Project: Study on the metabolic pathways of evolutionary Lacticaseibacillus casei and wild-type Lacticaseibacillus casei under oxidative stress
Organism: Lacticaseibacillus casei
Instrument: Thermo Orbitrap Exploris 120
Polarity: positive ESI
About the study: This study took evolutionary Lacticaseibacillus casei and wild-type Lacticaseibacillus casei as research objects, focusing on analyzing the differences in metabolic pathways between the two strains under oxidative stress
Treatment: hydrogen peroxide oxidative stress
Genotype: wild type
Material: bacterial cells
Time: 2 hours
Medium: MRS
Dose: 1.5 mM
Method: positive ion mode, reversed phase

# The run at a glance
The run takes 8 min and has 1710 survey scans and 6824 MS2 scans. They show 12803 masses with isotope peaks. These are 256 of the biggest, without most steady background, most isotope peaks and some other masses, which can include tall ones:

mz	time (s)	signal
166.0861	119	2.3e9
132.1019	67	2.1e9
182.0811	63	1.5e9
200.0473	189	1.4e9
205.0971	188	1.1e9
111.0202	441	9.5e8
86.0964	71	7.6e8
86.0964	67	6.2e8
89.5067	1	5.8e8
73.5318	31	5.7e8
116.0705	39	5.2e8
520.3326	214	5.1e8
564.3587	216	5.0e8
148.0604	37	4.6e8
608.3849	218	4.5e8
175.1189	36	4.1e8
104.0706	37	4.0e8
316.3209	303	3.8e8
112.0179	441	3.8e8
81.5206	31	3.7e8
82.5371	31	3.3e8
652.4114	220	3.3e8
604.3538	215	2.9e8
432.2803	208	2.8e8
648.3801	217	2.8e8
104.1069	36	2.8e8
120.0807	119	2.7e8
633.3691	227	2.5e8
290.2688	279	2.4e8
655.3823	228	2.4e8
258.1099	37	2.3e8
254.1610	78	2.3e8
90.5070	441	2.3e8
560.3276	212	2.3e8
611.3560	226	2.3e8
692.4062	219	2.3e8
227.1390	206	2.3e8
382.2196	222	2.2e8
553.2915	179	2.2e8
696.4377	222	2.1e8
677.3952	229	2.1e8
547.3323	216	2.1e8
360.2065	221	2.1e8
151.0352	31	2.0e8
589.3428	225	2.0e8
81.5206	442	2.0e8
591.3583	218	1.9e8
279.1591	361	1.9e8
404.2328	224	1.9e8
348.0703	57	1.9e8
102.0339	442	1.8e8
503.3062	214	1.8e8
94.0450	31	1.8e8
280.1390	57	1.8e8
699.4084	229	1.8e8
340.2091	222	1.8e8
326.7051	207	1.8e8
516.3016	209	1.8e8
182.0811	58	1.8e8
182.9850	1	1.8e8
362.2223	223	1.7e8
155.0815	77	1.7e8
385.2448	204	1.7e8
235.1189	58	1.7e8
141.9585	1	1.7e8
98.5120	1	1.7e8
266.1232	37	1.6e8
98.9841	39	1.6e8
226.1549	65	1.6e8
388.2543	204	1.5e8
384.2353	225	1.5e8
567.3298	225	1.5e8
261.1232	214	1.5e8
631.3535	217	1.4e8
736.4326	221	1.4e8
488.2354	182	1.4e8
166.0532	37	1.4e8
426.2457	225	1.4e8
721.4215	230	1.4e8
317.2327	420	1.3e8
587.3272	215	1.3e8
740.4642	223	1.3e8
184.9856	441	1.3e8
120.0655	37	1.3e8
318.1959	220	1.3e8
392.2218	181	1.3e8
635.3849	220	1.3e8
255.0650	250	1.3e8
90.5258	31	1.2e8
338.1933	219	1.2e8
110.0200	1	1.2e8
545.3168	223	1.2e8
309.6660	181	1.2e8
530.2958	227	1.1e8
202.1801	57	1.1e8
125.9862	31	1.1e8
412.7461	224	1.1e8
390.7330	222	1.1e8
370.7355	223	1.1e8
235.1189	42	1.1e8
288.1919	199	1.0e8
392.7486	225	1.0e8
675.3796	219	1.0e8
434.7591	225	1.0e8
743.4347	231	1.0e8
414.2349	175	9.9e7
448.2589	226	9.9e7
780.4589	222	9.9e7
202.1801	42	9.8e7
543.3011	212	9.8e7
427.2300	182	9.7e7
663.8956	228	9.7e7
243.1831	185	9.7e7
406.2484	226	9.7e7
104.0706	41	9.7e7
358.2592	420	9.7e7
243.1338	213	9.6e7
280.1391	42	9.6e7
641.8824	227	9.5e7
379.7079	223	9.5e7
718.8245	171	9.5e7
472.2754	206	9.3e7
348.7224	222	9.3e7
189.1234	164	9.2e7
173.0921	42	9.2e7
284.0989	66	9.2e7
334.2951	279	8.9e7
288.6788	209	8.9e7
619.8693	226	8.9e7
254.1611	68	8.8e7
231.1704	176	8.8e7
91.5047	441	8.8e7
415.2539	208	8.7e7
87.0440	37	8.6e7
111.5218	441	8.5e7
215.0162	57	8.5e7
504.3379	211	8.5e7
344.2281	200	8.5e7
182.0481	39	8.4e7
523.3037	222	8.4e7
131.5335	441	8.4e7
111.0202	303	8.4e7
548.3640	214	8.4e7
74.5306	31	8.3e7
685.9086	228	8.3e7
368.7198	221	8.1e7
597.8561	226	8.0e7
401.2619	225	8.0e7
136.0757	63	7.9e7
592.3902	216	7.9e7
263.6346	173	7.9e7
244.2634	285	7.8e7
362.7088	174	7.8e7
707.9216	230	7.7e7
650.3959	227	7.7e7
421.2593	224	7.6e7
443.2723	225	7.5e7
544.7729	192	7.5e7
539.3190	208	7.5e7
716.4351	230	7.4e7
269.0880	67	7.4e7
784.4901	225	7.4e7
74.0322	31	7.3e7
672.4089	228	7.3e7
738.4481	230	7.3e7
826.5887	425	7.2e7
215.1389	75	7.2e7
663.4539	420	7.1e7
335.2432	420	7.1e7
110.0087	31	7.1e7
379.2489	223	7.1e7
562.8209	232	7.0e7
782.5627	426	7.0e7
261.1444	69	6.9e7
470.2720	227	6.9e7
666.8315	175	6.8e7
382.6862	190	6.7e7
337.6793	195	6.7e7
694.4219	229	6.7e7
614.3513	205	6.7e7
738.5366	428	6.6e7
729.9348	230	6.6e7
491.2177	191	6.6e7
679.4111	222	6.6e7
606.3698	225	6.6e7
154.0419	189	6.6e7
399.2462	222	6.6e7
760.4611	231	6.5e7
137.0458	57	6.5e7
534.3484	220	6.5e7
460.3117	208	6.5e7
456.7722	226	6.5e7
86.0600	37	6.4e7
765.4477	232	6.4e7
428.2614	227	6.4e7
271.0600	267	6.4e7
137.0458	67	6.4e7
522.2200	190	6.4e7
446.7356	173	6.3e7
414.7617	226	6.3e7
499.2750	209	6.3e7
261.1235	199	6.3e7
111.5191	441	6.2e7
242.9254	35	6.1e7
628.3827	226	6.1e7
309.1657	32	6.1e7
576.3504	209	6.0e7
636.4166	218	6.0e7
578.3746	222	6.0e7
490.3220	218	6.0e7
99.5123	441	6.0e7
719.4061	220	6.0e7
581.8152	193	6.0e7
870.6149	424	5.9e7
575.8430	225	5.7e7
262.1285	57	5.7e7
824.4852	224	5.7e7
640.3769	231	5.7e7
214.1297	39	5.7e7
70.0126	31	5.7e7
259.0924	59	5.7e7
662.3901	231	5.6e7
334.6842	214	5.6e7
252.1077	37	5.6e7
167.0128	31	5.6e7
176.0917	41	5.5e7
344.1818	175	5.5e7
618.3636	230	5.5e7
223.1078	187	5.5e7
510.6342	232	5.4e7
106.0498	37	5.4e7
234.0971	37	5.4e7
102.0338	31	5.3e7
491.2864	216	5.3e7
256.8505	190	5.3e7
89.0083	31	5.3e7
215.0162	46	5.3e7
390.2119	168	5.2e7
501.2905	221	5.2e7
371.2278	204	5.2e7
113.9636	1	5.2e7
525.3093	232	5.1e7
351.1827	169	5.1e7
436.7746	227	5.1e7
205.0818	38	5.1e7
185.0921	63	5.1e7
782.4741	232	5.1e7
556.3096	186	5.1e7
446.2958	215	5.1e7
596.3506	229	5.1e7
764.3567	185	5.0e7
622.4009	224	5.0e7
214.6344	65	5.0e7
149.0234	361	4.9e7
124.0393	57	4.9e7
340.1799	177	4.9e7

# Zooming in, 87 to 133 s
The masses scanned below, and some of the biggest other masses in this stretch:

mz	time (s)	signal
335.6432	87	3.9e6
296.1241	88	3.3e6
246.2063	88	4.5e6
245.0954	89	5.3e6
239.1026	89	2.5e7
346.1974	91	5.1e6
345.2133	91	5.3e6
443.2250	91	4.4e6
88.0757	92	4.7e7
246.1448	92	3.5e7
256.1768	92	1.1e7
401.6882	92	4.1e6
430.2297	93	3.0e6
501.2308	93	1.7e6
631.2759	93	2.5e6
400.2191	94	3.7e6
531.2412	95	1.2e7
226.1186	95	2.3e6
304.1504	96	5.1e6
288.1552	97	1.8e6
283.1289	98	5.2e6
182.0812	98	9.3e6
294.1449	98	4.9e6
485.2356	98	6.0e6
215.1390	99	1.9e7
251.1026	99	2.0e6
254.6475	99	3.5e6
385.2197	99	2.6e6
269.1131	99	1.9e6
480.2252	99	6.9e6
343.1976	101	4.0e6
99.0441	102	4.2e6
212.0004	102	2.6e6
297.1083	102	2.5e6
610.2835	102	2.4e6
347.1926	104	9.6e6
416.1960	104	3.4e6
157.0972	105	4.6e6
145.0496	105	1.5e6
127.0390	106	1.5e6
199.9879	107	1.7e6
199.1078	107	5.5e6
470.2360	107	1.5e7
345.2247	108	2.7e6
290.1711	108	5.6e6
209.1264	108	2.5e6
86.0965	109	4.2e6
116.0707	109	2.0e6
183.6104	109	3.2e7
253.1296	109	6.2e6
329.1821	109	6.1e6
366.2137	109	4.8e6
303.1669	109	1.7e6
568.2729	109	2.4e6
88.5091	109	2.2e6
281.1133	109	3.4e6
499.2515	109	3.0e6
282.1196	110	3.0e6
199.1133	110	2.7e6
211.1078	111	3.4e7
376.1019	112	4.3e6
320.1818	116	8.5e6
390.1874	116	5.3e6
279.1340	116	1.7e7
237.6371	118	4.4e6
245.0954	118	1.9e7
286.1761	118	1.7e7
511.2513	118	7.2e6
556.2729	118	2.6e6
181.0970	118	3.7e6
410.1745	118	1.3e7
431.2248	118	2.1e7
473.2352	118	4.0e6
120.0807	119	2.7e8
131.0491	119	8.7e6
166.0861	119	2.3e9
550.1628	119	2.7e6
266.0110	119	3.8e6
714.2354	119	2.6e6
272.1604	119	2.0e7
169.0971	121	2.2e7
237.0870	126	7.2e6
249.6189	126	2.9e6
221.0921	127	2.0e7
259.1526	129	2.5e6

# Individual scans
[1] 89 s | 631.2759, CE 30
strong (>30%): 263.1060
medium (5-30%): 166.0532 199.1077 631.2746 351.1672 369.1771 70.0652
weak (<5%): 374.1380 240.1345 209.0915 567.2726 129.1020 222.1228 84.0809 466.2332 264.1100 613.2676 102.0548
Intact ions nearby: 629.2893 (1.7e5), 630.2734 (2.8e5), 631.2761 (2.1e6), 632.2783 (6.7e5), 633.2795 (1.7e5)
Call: C26H43N6O10S+; most likely C26H42N6O10S as [M+H]+. No structure assigned.
Possible structures for C26H42N6O10S [M+H]+ (probability): CS(=O)CCC(NC(=O)C1CCCN1C(=O)C(CCC(=O)O)NC(=O)C(CCCCN)NC(=O)C1CCC(=O)N1)C(=O)O (in silico): 0.23; not listed: 0.77
Assigned peaks: m/z 70.0652 C4H8N+; m/z 166.0532 C5H12NO3S+; m/z 199.1077 C9H15N2O3+; m/z 209.0915 C10H13N2O3+; m/z 240.1345 C11H18N3O3+; m/z 369.1771 C16H25N4O6+; m/z 631.2746 C26H43N6O10S+ (precursor)

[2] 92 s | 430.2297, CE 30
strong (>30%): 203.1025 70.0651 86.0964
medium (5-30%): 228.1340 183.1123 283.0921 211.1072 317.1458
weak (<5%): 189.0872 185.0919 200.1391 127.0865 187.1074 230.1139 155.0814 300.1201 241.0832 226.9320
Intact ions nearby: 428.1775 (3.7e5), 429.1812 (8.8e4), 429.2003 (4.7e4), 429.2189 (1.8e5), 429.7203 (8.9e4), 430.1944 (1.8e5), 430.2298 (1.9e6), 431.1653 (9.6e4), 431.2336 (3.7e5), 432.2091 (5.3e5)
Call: C18H32N5O7+; most likely C18H31N5O7 as [M+H]+. No structure assigned.
Possible structures for C18H31N5O7 [M+H]+ (probability): CCC(C)C(N)C(=O)NC(CC(N)=O)C(=O)N1CCCC1C(=O)NC(CO)C(=O)O (in silico): 0.14; not listed: 0.86
Assigned peaks: m/z 70.0651 C4H8N+; m/z 86.0964 C5H12N+; m/z 183.1123 C9H15N2O2+; m/z 189.0872 C7H13N2O4+; m/z 203.1025 C8H15N2O4+; m/z 211.1072 C10H15N2O3+; m/z 228.1340 C10H18N3O3+; m/z 283.0921 C12H15N2O6+; m/z 317.1458 C12H21N4O6+

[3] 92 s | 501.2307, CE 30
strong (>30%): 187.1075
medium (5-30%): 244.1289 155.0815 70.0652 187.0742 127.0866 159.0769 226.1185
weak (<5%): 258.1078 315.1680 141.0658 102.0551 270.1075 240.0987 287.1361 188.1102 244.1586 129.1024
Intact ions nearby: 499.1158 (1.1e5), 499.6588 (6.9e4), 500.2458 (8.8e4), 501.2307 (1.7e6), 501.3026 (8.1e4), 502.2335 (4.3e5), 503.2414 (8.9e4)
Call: C20H33N6O9+; most likely C20H32N6O9 as [M+H]+. No structure assigned.
Assigned peaks: m/z 70.0652 C4H8N+; m/z 127.0866 C6H11N2O+; m/z 155.0815 C7H11N2O2+; m/z 159.0769 C6H11N2O3+; m/z 187.0742 C10H9N3O+•; m/z 187.1075 C8H15N2O3+; m/z 226.1185 C10H16N3O3+; m/z 244.1289 C10H18N3O4+; m/z 258.1078 C10H16N3O5+

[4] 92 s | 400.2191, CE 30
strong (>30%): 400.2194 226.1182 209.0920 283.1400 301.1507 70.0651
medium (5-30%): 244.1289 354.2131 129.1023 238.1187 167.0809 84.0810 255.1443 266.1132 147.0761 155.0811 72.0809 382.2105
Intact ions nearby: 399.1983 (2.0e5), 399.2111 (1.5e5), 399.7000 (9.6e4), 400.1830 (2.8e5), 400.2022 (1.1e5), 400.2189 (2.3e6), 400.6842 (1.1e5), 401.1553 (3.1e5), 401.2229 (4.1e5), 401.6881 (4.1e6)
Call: C17H30N5O6+; most likely C17H29N5O6 as [M+H]+. No structure assigned.
Assigned peaks: m/z 70.0651 C4H8N+; m/z 72.0809 C4H10N+; m/z 84.0810 C5H10N+; m/z 129.1023 C6H13N2O+; m/z 147.0761 C5H11N2O3+; m/z 155.0811 C7H11N2O2+; m/z 167.0809 C8H11N2O2+; m/z 209.0920 C10H13N2O3+; m/z 226.1182 C10H16N3O3+; m/z 238.1187 C11H16N3O3+; m/z 244.1289 C10H18N3O4+; m/z 255.1443 C11H19N4O3+; m/z 266.1132 C12H16N3O4+; m/z 283.1400 C12H19N4O4+; m/z 301.1507 C12H21N4O5+ loss of C5H9NO; m/z 354.2131 C16H28N5O4+ loss of CH2O2; m/z 400.2194 C17H30N5O6+ (precursor)

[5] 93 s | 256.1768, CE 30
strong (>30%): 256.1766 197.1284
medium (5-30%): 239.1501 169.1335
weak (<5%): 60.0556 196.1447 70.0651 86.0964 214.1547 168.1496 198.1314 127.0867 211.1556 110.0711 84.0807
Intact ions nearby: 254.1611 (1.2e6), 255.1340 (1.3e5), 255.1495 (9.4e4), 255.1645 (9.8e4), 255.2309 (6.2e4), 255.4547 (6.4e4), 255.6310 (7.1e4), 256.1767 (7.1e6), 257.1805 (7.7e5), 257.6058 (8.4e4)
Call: C11H22N5O2+; most likely C11H21N5O2 as [M+H]+. No structure assigned.
Possible structures for C11H21N5O2 [M+H]+ (probability): CC(C)C1NC(=O)C(CCCNC(=N)N)NC1=O (in silico): 0.18; not listed: 0.82
Assigned peaks: m/z 169.1335 C9H17N2O+ loss of C2H5N3O; m/z 197.1284 C10H17N2O2+ loss of CH5N3; m/z 239.1501 C11H19N4O2+ loss of NH3; m/z 256.1766 C11H22N5O2+ (precursor)

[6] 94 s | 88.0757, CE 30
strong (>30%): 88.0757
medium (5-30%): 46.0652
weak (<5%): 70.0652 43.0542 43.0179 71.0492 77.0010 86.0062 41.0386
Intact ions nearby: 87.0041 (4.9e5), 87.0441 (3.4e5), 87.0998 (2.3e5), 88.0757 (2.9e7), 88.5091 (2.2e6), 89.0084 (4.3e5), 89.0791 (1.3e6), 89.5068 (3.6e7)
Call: C4H10NO+; most likely C4H9NO as [M+H]+. No structure assigned.
Possible structures for C4H9NO [M+H]+ (probability): Dimethylacetamide, CC(=O)N(C)C: 0.17; N-ethylacetamide, CCNC(C)=O: 0.05; Isobutyramide, CC(C)C(N)=O: 0.03; not listed: 0.75
Assigned peaks: m/z 41.0386 C3H5+ loss of CH5NO; m/z 43.0179 C2H3O+ loss of C2H7N; m/z 43.0542 C3H7+ loss of CH3NO; m/z 46.0652 C2H8N+ loss of C2H2O; m/z 70.0652 C4H8N+ loss of H2O; m/z 71.0492 C4H7O+ loss of NH3; m/z 88.0757 C4H10NO+ (precursor)

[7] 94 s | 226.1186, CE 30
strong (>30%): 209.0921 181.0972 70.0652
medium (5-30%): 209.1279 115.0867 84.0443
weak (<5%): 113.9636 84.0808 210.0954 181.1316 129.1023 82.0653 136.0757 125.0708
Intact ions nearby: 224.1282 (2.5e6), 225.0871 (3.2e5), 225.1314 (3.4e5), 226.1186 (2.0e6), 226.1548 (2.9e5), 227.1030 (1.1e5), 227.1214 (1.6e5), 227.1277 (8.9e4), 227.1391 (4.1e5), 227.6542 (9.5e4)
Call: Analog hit: PyroGlu-Pro | O=C1CCC(C(=O)N2CCCC2C(=O)O)N1 | [M+H]+ | delta -0.9840 | +HN -O. That gives C10H15N3O3 ([M+H]+). The scaffold is a hypothesis.
Assigned peaks: m/z 70.0652 C4H8N+; m/z 84.0443 C4H6NO+; m/z 115.0867 C5H11N2O+; m/z 125.0708 C6H9N2O+; m/z 181.0972 C9H13N2O2+ loss of CH3NO; m/z 209.0921 C10H13N2O3+ loss of NH3

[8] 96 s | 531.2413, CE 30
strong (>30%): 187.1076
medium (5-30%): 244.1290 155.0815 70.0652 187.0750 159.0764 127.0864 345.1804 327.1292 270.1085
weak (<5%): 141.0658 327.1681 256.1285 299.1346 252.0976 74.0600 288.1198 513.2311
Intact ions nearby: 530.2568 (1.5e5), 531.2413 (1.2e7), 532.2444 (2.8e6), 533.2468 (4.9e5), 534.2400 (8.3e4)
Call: C21H35N6O10+; most likely C21H34N6O10 as [M+H]+. No structure assigned. Likely class: Polypeptides.
Assigned peaks: m/z 70.0652 C4H8N+; m/z 127.0864 C6H11N2O+; m/z 155.0815 C7H11N2O2+; m/z 159.0764 C6H11N2O3+; m/z 187.0750 C12H11O2+; m/z 187.1076 C8H15N2O3+; m/z 244.1290 C10H18N3O4+; m/z 270.1085 C11H16N3O5+; m/z 345.1804 C19H25N2O4+

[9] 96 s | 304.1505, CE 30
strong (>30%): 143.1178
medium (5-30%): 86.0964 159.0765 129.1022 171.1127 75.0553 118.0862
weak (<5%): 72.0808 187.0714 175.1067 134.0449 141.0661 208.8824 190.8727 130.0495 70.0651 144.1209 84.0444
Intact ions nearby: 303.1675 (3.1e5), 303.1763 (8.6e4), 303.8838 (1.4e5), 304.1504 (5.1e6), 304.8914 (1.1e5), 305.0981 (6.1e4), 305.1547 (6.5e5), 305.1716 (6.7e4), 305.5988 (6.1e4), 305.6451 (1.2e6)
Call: C12H22N3O6+; most likely C12H21N3O6 as [M+H]+. No structure assigned.
Possible structures for C12H21N3O6 [M+H]+ (probability): Gly-Ile-Asp, CCC(C)C(NC(=O)CN)C(=O)NC(CC(=O)O)C(=O)O: 0.09; Gly-Leu-Asp, CC(C)CC(NC(=O)CN)C(=O)NC(CC(=O)O)C(=O)O: 0.04; not listed: 0.87
Assigned peaks: m/z 72.0808 C4H10N+; m/z 75.0553 C2H7N2O+; m/z 86.0964 C5H12N+; m/z 118.0862 C5H12NO2+; m/z 129.1022 C6H13N2O+; m/z 143.1178 C7H15N2O+; m/z 159.0765 C6H11N2O3+; m/z 171.1127 C8H15N2O2+; m/z 175.1067 C7H15N2O3+; m/z 187.0714 C7H11N2O4+

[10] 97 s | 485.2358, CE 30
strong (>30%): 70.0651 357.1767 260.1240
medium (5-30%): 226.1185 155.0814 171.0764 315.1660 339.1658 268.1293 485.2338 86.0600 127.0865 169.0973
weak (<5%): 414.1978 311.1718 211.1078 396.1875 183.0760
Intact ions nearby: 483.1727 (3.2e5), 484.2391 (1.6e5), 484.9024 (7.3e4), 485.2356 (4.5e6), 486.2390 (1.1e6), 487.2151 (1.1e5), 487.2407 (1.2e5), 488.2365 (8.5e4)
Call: C20H33N6O8+; most likely C20H32N6O8 as [M+H]+. No structure assigned.
Assigned peaks: m/z 70.0651 C4H8N+; m/z 86.0600 C4H8NO+; m/z 127.0865 C6H11N2O+; m/z 155.0814 C7H11N2O2+; m/z 169.0973 C8H13N2O2+; m/z 171.0764 C7H11N2O3+; m/z 226.1185 C10H16N3O3+; m/z 260.1240 C10H18N3O5+; m/z 268.1293 C12H18N3O4+; m/z 311.1718 C14H23N4O4+; m/z 315.1660 C13H23N4O5+; m/z 339.1658 C15H23N4O5+; m/z 357.1767 C15H25N4O6+; m/z 414.1978 C17H28N5O7+ loss of C3H5NO; m/z 485.2338 C20H33N6O8+ (precursor)

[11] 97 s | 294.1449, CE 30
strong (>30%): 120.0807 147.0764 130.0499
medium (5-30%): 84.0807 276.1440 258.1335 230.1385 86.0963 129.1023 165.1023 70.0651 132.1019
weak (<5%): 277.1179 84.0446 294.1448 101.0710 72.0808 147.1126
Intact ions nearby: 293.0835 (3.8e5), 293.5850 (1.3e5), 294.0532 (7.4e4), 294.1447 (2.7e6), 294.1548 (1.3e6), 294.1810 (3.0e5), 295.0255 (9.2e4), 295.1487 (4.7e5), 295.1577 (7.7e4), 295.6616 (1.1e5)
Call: Tentative: Phe-Gln (C14H19N3O4, [M+H]+), O=C(NC(CCC(N)=O)C(=O)O)C(N)Cc1ccccc1, or a close isomer.
Assigned peaks: m/z 84.0446 C4H6NO+; m/z 84.0807 C5H10N+; m/z 86.0963 C5H12N+; m/z 101.0710 C4H9N2O+; m/z 120.0807 C8H10N+; m/z 129.1023 C6H13N2O+; m/z 130.0499 C5H8NO3+; m/z 147.0764 C5H11N2O3+; m/z 147.1126 C6H15N2O2+; m/z 165.1023 C9H13N2O+; m/z 277.1179 C14H17N2O4+ loss of NH3; m/z 294.1448 C14H20N3O4+ (precursor)

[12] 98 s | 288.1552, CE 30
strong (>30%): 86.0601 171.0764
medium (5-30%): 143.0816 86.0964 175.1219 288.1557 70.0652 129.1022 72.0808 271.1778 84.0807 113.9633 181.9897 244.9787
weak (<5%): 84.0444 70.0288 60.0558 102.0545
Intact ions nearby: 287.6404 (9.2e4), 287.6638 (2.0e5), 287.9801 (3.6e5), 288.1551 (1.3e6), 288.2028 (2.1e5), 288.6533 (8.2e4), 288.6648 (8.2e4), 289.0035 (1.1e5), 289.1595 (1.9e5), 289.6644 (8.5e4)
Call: Best ion formula, uncertain: C12H22N3O5+.
Assigned peaks: m/z 70.0288 C3H4NO+; m/z 70.0652 C4H8N+; m/z 72.0808 C4H10N+; m/z 84.0444 C4H6NO+; m/z 84.0807 C5H10N+; m/z 86.0601 C4H8NO+; m/z 86.0964 C5H12N+; m/z 129.1022 C6H13N2O+; m/z 143.0816 C6H11N2O2+; m/z 171.0764 C7H11N2O3+; m/z 288.1557 C12H22N3O5+ (precursor)

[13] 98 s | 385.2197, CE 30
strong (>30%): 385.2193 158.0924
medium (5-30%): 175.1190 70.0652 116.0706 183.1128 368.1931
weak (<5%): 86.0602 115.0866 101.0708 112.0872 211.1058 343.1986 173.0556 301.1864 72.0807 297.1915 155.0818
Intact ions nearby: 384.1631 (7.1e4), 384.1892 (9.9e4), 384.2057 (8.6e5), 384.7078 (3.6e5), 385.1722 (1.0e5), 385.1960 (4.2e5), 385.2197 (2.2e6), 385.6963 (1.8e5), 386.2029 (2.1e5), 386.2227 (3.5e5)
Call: Level 3: related to the [M+H]+ ion of Pyroglutamylisoleucylarginine, CCC(C)C(NC(=O)C1CCC(=O)N1)C(=O)NC(CCCN=C(N)N)C(=O)O, with -CH2 (-14.0157 Da). So [M+H]+ of C16H28N6O5. The scaffold is a hypothesis.
Assigned peaks: m/z 70.0652 C4H8N+; m/z 72.0807 C4H10N+; m/z 101.0708 C4H9N2O+; m/z 112.0872 C5H10N3+; m/z 115.0866 C5H11N2O+; m/z 116.0706 C5H10NO2+; m/z 158.0924 C6H12N3O2+; m/z 175.1190 C6H15N4O2+; m/z 183.1128 C9H15N2O2+; m/z 297.1915 C14H25N4O3+ loss of C2H4N2O2; m/z 368.1931 C16H26N5O5+ loss of NH3; m/z 385.2193 C16H29N6O5+ (precursor)

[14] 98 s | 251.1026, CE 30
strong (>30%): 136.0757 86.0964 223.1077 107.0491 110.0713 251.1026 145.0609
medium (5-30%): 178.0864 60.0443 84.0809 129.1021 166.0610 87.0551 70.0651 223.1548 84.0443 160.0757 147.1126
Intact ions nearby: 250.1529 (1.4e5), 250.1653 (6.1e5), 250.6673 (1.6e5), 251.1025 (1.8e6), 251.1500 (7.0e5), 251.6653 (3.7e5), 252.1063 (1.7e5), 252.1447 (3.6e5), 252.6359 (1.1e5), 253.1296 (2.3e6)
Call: Ion formula C12H15N2O4+; adduct and structure open.
Assigned peaks: m/z 60.0443 C2H6NO+; m/z 70.0651 C4H8N+; m/z 84.0443 C4H6NO+; m/z 84.0809 C5H10N+; m/z 87.0551 C3H7N2O+; m/z 107.0491 C7H7O+; m/z 136.0757 C8H10NO+; m/z 145.0609 C5H9N2O3+; m/z 160.0757 C10H10NO+ loss of C2H5NO3; m/z 178.0864 C10H12NO2+ loss of C2H3NO2; m/z 223.1077 C11H15N2O3+ loss of CO; m/z 251.1026 C12H15N2O4+ (precursor)

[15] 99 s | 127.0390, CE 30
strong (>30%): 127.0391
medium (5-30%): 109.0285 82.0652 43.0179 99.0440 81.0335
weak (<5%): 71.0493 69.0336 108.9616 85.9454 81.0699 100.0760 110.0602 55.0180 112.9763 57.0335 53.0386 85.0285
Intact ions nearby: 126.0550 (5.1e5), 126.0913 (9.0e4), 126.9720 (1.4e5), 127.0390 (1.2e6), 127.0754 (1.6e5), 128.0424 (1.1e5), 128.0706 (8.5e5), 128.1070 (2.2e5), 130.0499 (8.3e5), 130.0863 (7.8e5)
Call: Ion formula C6H7O3+; adduct and structure open.
Assigned peaks: m/z 43.0179 C2H3O+ loss of C4H4O2; m/z 53.0386 C4H5+ loss of C2H2O3; m/z 55.0180 C3H3O+ loss of C3H4O2; m/z 57.0335 C3H5O+ loss of C3H2O2; m/z 69.0336 C4H5O+ loss of C2H2O2; m/z 71.0493 C4H7O+ loss of C2O2; m/z 81.0335 C5H5O+ loss of CH2O2; m/z 85.0285 C4H5O2+ loss of C2H2O; m/z 99.0440 C5H7O2+ loss of CO; m/z 109.0285 C6H5O2+ loss of H2O; m/z 127.0391 C6H7O3+ (precursor)

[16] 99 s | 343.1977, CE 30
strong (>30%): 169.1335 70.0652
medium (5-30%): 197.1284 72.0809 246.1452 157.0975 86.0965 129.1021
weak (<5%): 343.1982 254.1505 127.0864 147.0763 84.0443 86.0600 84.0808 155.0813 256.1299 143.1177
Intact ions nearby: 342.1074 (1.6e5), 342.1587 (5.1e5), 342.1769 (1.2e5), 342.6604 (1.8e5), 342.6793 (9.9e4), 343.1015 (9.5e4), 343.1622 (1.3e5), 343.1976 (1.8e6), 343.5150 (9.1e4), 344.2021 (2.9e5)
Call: C15H27N4O5+; most likely C15H26N4O5 as [M+H]+. No structure assigned.
Possible structures for C15H26N4O5 [M+H]+ (probability): CC(NC(=O)CNC(=O)C(NC(=O)C1CCCN1)C(C)C)C(=O)O (in silico): 0.19; not listed: 0.81
Assigned peaks: m/z 70.0652 C4H8N+; m/z 72.0809 C4H10N+; m/z 86.0965 C5H12N+; m/z 127.0864 C6H11N2O+; m/z 129.1021 C6H13N2O+; m/z 157.0975 C7H13N2O2+; m/z 169.1335 C9H17N2O+; m/z 197.1284 C10H17N2O2+; m/z 246.1452 C10H20N3O4+ loss of C5H7NO; m/z 254.1505 C12H20N3O3+ loss of C3H7NO2; m/z 343.1982 C15H27N4O5+ (precursor)

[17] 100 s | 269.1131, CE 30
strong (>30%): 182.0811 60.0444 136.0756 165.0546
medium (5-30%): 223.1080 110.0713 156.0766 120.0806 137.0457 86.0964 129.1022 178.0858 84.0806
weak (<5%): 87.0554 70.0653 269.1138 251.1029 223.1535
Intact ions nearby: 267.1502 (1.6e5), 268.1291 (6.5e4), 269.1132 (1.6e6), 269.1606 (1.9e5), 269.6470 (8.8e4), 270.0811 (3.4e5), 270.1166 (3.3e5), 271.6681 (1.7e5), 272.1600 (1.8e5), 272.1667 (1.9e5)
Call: Level 3: C12H16N2O5 | [M+H]+ | Ser-Tyr or isomer | NC(CO)C(=O)NC(Cc1ccc(O)cc1)C(=O)O.
Assigned peaks: m/z 60.0444 C2H6NO+; m/z 87.0554 C3H7N2O+; m/z 136.0756 C8H10NO+; m/z 165.0546 C9H9O3+; m/z 178.0858 C10H12NO2+ loss of C2H5NO3; m/z 182.0811 C9H12NO3+ loss of C3H5NO2; m/z 223.1080 C11H15N2O3+ loss of CH2O2; m/z 251.1029 C12H15N2O4+ loss of H2O; m/z 269.1138 C12H17N2O5+ (precursor)

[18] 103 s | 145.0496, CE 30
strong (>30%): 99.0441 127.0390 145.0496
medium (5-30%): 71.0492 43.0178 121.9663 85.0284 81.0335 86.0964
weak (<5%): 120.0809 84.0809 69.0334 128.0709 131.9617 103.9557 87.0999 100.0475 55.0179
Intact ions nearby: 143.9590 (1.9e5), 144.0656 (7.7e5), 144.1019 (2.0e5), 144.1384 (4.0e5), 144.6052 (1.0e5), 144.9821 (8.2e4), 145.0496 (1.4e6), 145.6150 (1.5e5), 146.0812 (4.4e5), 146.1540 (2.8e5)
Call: Ion formula C6H9O4+; adduct and structure open.
Assigned peaks: m/z 43.0178 C2H3O+; m/z 69.0334 C4H5O+ loss of C2H4O3; m/z 71.0492 C4H7O+ loss of C2H2O3; m/z 81.0335 C5H5O+ loss of CH2O2 + H2O; m/z 85.0284 C4H5O2+ loss of C2H4O2; m/z 99.0441 C5H7O2+ loss of CH2O2; m/z 127.0390 C6H7O3+ loss of H2O; m/z 145.0496 C6H9O4+ (precursor)

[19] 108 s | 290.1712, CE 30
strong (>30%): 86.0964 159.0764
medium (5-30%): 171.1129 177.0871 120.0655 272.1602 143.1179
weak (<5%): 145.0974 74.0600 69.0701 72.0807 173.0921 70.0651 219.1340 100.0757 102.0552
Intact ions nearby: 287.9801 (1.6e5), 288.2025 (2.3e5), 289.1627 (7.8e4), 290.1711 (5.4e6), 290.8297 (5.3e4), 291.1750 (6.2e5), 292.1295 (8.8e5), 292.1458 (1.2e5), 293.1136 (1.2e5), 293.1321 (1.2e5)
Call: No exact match. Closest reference: Leu-Glu, CC(C)CC(N)C(=O)NC(CCC(=O)O)C(=O)O ([M+H]+ 261.1445), shifted by +29.0265 (+CH3N). That gives C12H23N3O5 ([M+H]+). The link is tentative.
Assigned peaks: m/z 69.0701 C5H9+; m/z 70.0651 C4H8N+; m/z 72.0807 C4H10N+; m/z 86.0964 C5H12N+; m/z 100.0757 C5H10NO+; m/z 102.0552 C4H8NO2+; m/z 143.1179 C7H15N2O+; m/z 145.0974 C6H13N2O2+; m/z 159.0764 C6H11N2O3+; m/z 171.1129 C8H15N2O2+; m/z 177.0871 C6H13N2O4+; m/z 272.1602 C12H22N3O4+ loss of H2O

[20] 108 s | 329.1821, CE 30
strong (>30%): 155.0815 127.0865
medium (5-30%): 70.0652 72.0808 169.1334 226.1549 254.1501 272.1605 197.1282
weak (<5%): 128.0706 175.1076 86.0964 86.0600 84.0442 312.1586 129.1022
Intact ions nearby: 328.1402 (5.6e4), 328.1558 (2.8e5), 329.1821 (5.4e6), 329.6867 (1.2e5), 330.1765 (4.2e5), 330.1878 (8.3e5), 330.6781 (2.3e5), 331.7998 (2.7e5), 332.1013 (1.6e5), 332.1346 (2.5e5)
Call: C14H25N4O5+; most likely C14H24N4O5 as [M+H]+. No structure assigned. Likely class: Polypeptides.
Possible structures for C14H24N4O5 [M+H]+ (probability): CC(C)C(NC(=O)C1CCCN1C(=O)CN)C(=O)NCC(=O)O (in silico): 0.20; not listed: 0.80
Assigned peaks: m/z 70.0652 C4H8N+; m/z 72.0808 C4H10N+; m/z 127.0865 C6H11N2O+; m/z 155.0815 C7H11N2O2+; m/z 169.1334 C9H17N2O+; m/z 197.1282 C10H17N2O2+; m/z 226.1549 C11H20N3O2+; m/z 254.1501 C12H20N3O3+ loss of C2H5NO2; m/z 272.1605 C12H22N3O4+ loss of C2H3NO

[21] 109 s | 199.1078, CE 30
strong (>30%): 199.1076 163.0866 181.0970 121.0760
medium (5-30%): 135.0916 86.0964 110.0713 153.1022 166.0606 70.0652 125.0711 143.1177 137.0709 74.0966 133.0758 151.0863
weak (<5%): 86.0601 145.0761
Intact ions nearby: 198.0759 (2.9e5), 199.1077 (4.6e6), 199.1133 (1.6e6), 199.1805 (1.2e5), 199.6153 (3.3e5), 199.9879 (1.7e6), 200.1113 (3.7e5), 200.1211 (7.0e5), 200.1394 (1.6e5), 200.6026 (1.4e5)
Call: Ion formula C9H15N2O3+; adduct and structure open.
Assigned peaks: m/z 70.0652 C4H8N+; m/z 74.0966 C4H12N+; m/z 86.0601 C4H8NO+; m/z 86.0964 C5H12N+; m/z 121.0760 C7H9N2+ loss of C2H6O3; m/z 125.0711 C6H9N2O+ loss of C3H6O2; m/z 133.0758 C8H9N2+; m/z 135.0916 C8H11N2+ loss of CH2O2 + H2O; m/z 137.0709 C7H9N2O+ loss of C2H6O2; m/z 143.1177 C7H15N2O+ loss of C2O2; m/z 145.0761 C9H9N2+ loss of 3 H2O; m/z 151.0863 C8H11N2O+ loss of CH4O2; m/z 153.1022 C8H13N2O+ loss of CH2O2; m/z 163.0866 C9H11N2O+ loss of 2 H2O; m/z 181.0970 C9H13N2O2+ loss of H2O; m/z 199.1076 C9H15N2O3+ (precursor)

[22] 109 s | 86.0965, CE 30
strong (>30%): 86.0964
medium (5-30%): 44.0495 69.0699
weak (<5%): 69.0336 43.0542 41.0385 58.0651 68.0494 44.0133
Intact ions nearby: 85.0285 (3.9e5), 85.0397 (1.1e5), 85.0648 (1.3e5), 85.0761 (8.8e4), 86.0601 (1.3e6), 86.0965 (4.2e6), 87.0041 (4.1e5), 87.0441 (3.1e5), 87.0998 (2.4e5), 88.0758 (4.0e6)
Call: Ion formula C5H12N+; adduct and structure open.
Assigned peaks: m/z 41.0385 C3H5+ loss of C2H7N; m/z 43.0542 C3H7+ loss of C2H5N; m/z 44.0495 C2H6N+ loss of C3H6; m/z 58.0651 C3H8N+ loss of C2H4; m/z 69.0699 C5H9+ loss of NH3; m/z 86.0964 C5H12N+ (precursor)

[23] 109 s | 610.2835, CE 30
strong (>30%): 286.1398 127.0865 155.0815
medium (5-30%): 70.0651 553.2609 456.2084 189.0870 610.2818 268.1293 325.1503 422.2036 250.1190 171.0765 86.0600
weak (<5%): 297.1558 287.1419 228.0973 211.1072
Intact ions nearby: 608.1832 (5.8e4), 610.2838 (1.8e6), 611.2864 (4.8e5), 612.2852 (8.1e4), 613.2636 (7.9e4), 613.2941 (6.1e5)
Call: [M+H]+ of C26H39N7O10; a weak lead is NCC(=O)N1CCCC1C(=O)N1CC(O)CC1C(=O)NCC(=O)N1CCCC1C(=O)N1CC(O)CC1C(=O)NCC(=O)O or something close to it.
Assigned peaks: m/z 70.0651 C4H8N+; m/z 86.0600 C4H8NO+; m/z 127.0865 C6H11N2O+; m/z 155.0815 C7H11N2O2+; m/z 171.0765 C7H11N2O3+; m/z 189.0870 C7H13N2O4+; m/z 250.1190 C12H16N3O3+; m/z 268.1293 C12H18N3O4+; m/z 286.1398 C12H20N3O5+; m/z 297.1558 C13H21N4O4+; m/z 325.1503 C14H21N4O5+; m/z 422.2036 C19H28N5O6+; m/z 456.2084 C19H30N5O8+; m/z 553.2609 C24H37N6O9+ loss of C2H3NO; m/z 610.2818 C26H40N7O10+ (precursor)

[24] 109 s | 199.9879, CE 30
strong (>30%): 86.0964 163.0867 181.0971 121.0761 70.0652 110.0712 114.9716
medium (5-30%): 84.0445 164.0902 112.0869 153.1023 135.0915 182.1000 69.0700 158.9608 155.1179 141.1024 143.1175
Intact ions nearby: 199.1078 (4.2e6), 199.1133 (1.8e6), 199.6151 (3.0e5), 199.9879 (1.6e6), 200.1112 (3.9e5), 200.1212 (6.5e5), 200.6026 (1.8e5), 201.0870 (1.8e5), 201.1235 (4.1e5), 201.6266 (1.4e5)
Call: Reads as metal adduct ion. A better scan would help confirm this. The spectrum may be mixed.

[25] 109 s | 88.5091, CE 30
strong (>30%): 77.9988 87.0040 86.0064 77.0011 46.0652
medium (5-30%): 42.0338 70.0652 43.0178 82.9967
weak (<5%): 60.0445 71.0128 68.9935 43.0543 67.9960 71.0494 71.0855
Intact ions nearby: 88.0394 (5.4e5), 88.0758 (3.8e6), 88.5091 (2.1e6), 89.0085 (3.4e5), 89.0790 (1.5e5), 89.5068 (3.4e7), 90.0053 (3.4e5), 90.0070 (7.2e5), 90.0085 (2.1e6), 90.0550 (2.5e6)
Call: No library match. No confident formula. The spectrum may be mixed.

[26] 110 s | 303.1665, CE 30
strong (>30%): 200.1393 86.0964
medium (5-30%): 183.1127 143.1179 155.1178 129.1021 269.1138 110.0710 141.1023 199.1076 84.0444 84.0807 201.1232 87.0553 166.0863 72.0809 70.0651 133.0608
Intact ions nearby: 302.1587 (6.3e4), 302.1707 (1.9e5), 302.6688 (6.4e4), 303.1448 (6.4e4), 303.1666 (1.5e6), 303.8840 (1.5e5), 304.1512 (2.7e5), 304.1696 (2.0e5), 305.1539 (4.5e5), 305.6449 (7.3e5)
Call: C12H23N4O5+; most likely C12H22N4O5 as [M+H]+. No structure assigned.
Assigned peaks: m/z 70.0651 C4H8N+; m/z 72.0809 C4H10N+; m/z 84.0444 C4H6NO+; m/z 84.0807 C5H10N+; m/z 86.0964 C5H12N+; m/z 87.0553 C3H7N2O+; m/z 110.0710 C5H8N3+; m/z 129.1021 C6H13N2O+; m/z 133.0608 C4H9N2O3+; m/z 141.1023 C7H13N2O+; m/z 143.1179 C7H15N2O+; m/z 155.1178 C8H15N2O+; m/z 166.0863 C9H12NO2+; m/z 183.1127 C9H15N2O2+; m/z 199.1076 C9H15N2O3+; m/z 200.1393 C9H18N3O2+; m/z 201.1232 C9H17N2O3+

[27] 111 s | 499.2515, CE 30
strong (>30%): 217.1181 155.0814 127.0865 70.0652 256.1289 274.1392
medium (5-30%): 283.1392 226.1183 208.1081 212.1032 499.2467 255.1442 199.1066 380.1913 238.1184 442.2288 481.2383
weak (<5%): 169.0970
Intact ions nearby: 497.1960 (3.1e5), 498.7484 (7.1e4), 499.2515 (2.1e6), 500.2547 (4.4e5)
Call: C21H35N6O8+; most likely C21H34N6O8 as [M+H]+. No structure assigned.
Possible structures for C21H34N6O8 [M+H]+ (probability): CC(NC(=O)C1CCCN1C(=O)CN)C(=O)NCC(=O)N1CCCC1C(=O)NC(C(=O)O)C(C)O (in silico): 0.11; not listed: 0.89
Assigned peaks: m/z 70.0652 C4H8N+; m/z 127.0865 C6H11N2O+; m/z 155.0814 C7H11N2O2+; m/z 169.0970 C8H13N2O2+; m/z 208.1081 C10H14N3O2+; m/z 212.1032 C9H14N3O3+; m/z 217.1181 C9H17N2O4+; m/z 226.1183 C10H16N3O3+; m/z 238.1184 C11H16N3O3+; m/z 256.1289 C11H18N3O4+; m/z 274.1392 C11H20N3O5+; m/z 442.2288 C19H32N5O7+ loss of C2H3NO; m/z 499.2467 C21H35N6O8+ (precursor)

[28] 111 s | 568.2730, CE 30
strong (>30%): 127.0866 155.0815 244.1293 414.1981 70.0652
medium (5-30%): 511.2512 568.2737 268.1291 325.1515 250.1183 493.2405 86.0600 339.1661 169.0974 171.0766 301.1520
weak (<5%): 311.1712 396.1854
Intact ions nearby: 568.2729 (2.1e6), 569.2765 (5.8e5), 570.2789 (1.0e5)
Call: C24H38N7O9+; most likely C24H37N7O9 as [M+H]+. No structure assigned.
Assigned peaks: m/z 70.0652 C4H8N+; m/z 86.0600 C4H8NO+; m/z 127.0866 C6H11N2O+; m/z 155.0815 C7H11N2O2+; m/z 169.0974 C8H13N2O2+; m/z 171.0766 C7H11N2O3+; m/z 244.1293 C10H18N3O4+; m/z 250.1183 C12H16N3O3+; m/z 268.1291 C12H18N3O4+; m/z 339.1661 C15H23N4O5+; m/z 414.1981 C17H28N5O7+; m/z 493.2405 C22H33N6O7+ loss of C2H5NO2; m/z 511.2512 C22H35N6O8+ loss of C2H3NO; m/z 568.2737 C24H38N7O9+ (precursor)

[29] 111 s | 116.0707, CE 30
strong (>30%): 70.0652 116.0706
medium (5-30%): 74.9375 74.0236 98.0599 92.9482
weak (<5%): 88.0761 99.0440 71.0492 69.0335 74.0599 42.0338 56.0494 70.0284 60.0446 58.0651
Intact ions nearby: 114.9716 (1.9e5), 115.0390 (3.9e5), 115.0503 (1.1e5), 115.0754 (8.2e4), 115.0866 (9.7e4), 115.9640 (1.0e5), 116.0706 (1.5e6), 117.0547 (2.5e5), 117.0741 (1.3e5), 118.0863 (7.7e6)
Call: Ion formula C5H10NO2+; adduct and structure open. Likely class: Carboxylic acids and derivatives. Possibly formed in the source.
Assigned peaks: m/z 70.0652 C4H8N+ loss of CH2O2; m/z 74.0236 C2H4NO2+ loss of C3H6; m/z 88.0761 C4H10NO+ loss of CO; m/z 98.0599 C5H8NO+ loss of H2O; m/z 116.0706 C5H10NO2+ (precursor)

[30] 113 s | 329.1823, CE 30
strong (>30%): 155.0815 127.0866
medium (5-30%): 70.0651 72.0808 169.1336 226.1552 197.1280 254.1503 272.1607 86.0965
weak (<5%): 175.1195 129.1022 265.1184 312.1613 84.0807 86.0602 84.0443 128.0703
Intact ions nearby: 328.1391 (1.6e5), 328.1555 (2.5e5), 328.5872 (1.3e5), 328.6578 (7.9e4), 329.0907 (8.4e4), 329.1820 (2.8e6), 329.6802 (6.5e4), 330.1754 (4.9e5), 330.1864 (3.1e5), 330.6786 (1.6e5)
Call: C14H25N4O5+; most likely C14H24N4O5 as [M+H]+. No structure assigned. Likely class: Polypeptides.
Possible structures for C14H24N4O5 [M+H]+ (probability): CC(C)C(NC(=O)C1CCCN1C(=O)CN)C(=O)NCC(=O)O (in silico): 0.20; not listed: 0.80
Assigned peaks: m/z 70.0651 C4H8N+; m/z 72.0808 C4H10N+; m/z 86.0965 C5H12N+; m/z 127.0866 C6H11N2O+; m/z 155.0815 C7H11N2O2+; m/z 169.1336 C9H17N2O+; m/z 197.1280 C10H17N2O2+; m/z 226.1552 C11H20N3O2+; m/z 254.1503 C12H20N3O3+ loss of C2H5NO2; m/z 272.1607 C12H22N3O4+ loss of C2H3NO

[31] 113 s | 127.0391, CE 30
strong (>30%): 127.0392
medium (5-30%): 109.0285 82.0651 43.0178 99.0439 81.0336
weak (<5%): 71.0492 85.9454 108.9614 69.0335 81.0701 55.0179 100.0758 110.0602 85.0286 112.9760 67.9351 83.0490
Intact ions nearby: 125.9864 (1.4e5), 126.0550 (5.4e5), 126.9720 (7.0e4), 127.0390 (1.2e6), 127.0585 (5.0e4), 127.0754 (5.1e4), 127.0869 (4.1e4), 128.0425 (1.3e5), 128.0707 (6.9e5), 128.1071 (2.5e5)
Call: Ion formula C6H7O3+; adduct and structure open.
Assigned peaks: m/z 43.0178 C2H3O+ loss of C4H4O2; m/z 55.0179 C3H3O+ loss of C3H4O2; m/z 69.0335 C4H5O+ loss of C2H2O2; m/z 71.0492 C4H7O+ loss of C2O2; m/z 81.0336 C5H5O+ loss of CH2O2; m/z 83.0490 C5H7O+ loss of CO2; m/z 85.0286 C4H5O2+ loss of C2H2O; m/z 99.0439 C5H7O2+ loss of CO; m/z 109.0285 C6H5O2+ loss of H2O; m/z 127.0392 C6H7O3+ (precursor)

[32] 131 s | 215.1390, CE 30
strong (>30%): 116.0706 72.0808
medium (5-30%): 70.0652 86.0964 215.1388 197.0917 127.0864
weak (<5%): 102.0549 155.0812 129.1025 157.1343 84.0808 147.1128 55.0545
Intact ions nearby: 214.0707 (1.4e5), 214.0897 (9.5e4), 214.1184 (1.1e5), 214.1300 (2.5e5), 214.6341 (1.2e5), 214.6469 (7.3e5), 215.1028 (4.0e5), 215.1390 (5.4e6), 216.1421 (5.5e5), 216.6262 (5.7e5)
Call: [M+H]+ of Valylproline (C10H18N2O3); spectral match. CC(C)C(N)C(=O)N1CCCC1C(=O)O A positional isomer or stereoisomer could give the same spectrum.
Assigned peaks: m/z 55.0545 C4H7+; m/z 70.0652 C4H8N+ pyrrolinium (proline/pyrrolidine immonium); m/z 72.0808 C4H10N+ valine immonium; m/z 84.0808 C5H10N+; m/z 86.0964 C5H12N+; m/z 116.0706 C5H10NO2+ (piece *N1CCCC1C(=O)O); m/z 127.0864 C6H11N2O+ loss of C4H8O2; m/z 129.1025 C6H13N2O+ loss of C4H6O2; m/z 147.1128 C6H15N2O2+ loss of C4H4O; m/z 215.1388 C10H19N2O3+ (precursor)

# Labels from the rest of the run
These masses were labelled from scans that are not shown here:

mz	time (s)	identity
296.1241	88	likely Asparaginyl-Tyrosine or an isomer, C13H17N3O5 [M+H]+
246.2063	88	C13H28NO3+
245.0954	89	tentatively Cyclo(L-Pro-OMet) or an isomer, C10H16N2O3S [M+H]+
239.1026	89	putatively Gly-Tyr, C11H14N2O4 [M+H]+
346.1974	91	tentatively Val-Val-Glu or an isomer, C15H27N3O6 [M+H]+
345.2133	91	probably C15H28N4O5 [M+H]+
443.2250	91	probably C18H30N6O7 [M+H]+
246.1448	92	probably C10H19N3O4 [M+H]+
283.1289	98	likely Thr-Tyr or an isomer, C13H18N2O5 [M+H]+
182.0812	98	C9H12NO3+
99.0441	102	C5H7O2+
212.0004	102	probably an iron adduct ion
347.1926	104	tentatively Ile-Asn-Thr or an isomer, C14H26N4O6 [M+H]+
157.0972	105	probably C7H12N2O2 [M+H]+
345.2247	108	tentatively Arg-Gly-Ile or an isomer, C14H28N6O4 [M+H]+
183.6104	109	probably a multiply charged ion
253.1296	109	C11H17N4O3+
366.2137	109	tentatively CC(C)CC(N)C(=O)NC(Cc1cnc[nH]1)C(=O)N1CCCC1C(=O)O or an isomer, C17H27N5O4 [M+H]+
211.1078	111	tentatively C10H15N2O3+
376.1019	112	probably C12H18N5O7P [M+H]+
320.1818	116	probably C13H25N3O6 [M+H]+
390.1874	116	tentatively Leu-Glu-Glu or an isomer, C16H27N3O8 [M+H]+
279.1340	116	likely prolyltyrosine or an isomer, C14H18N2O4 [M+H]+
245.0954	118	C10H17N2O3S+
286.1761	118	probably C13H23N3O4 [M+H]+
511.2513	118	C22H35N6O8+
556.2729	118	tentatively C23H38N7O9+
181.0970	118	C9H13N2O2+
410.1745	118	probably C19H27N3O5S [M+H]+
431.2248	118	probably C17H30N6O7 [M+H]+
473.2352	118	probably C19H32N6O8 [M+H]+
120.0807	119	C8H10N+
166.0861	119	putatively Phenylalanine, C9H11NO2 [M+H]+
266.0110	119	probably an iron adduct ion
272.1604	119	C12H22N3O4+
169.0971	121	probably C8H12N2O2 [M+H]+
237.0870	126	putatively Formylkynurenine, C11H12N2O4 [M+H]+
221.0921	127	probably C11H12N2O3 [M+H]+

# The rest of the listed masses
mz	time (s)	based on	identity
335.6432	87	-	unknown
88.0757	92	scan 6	probably C4H9NO [M+H]+
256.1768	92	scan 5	probably C11H21N5O2 [M+H]+
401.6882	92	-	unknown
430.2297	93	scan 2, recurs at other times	probably C18H31N5O7 [M+H]+ (perhaps background, or a peak's tail)
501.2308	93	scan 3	probably C20H32N6O9 [M+H]+
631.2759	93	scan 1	probably C26H42N6O10S [M+H]+
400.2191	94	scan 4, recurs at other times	probably C17H29N5O6 [M+H]+ (perhaps background, or a peak's tail)
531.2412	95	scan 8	probably C21H34N6O10 [M+H]+
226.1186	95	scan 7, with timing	C10H16N3O3+, probably an in-source fragment of the molecule that gives 485.2356 (C20H32N6O8)
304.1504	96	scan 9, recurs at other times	probably C12H21N3O6 [M+H]+ (perhaps background, or a peak's tail)
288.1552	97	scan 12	tentatively C12H22N3O5+
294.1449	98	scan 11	tentatively Phe-Gln or an isomer, C14H19N3O4 [M+H]+
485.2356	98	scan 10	probably C20H32N6O8 [M+H]+
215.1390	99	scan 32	putatively Valylproline, C10H18N2O3 [M+H]+
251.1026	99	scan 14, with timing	probably [M+H-H2O]+ of the molecule that gives 269.1131 (tentatively Ser-Tyr or an isomer)
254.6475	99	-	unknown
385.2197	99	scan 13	probably C16H28N6O5 [M+H]+
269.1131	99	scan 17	tentatively Ser-Tyr or an isomer, C12H16N2O5 [M+H]+
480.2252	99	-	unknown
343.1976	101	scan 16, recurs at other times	probably C15H26N4O5 [M+H]+ (perhaps background, or a peak's tail)
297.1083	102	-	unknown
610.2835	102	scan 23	tentatively NCC(=O)N1CCCC1C(=O)N1CC(O)CC1C(=O)NCC(=O)N1CCCC1C(=O)N1CC(O)CC1C(=O)NCC(=O)O or an isomer, C26H39N7O10 [M+H]+
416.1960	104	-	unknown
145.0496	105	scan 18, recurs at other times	C6H9O4+ (perhaps background, or a peak's tail)
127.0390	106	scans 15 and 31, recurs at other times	C6H7O3+ (perhaps background, or a peak's tail)
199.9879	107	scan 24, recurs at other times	probably a metal adduct ion (perhaps background, or a peak's tail)
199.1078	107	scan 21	C9H15N2O3+
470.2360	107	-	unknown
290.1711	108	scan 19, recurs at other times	probably C12H23N3O5 [M+H]+ (perhaps background, or a peak's tail)
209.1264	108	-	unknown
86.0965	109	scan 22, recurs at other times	C5H12N+ (perhaps background, or a peak's tail)
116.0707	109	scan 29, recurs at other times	C5H10NO2+ (perhaps background, or a peak's tail)
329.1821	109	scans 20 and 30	probably C14H24N4O5 [M+H]+
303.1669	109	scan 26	probably C12H22N4O5 [M+H]+
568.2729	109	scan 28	probably C24H37N7O9 [M+H]+
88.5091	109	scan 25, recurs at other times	unknown (perhaps background, or a peak's tail)
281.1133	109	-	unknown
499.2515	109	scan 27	probably C21H34N6O8 [M+H]+
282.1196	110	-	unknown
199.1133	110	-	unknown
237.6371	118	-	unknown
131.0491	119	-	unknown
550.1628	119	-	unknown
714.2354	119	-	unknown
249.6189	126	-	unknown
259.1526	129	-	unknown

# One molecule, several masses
- At 98 s, 2 masses probably come from one molecule, C20H32N6O8: 485.2356 [M+H]+ and 226.1186 fragment.
- At 99 s, 2 masses probably come from one molecule, tentatively Ser-Tyr or an isomer (C12H16N2O5): 269.1131 [M+H]+ and 251.1026 [M+H-H2O]+.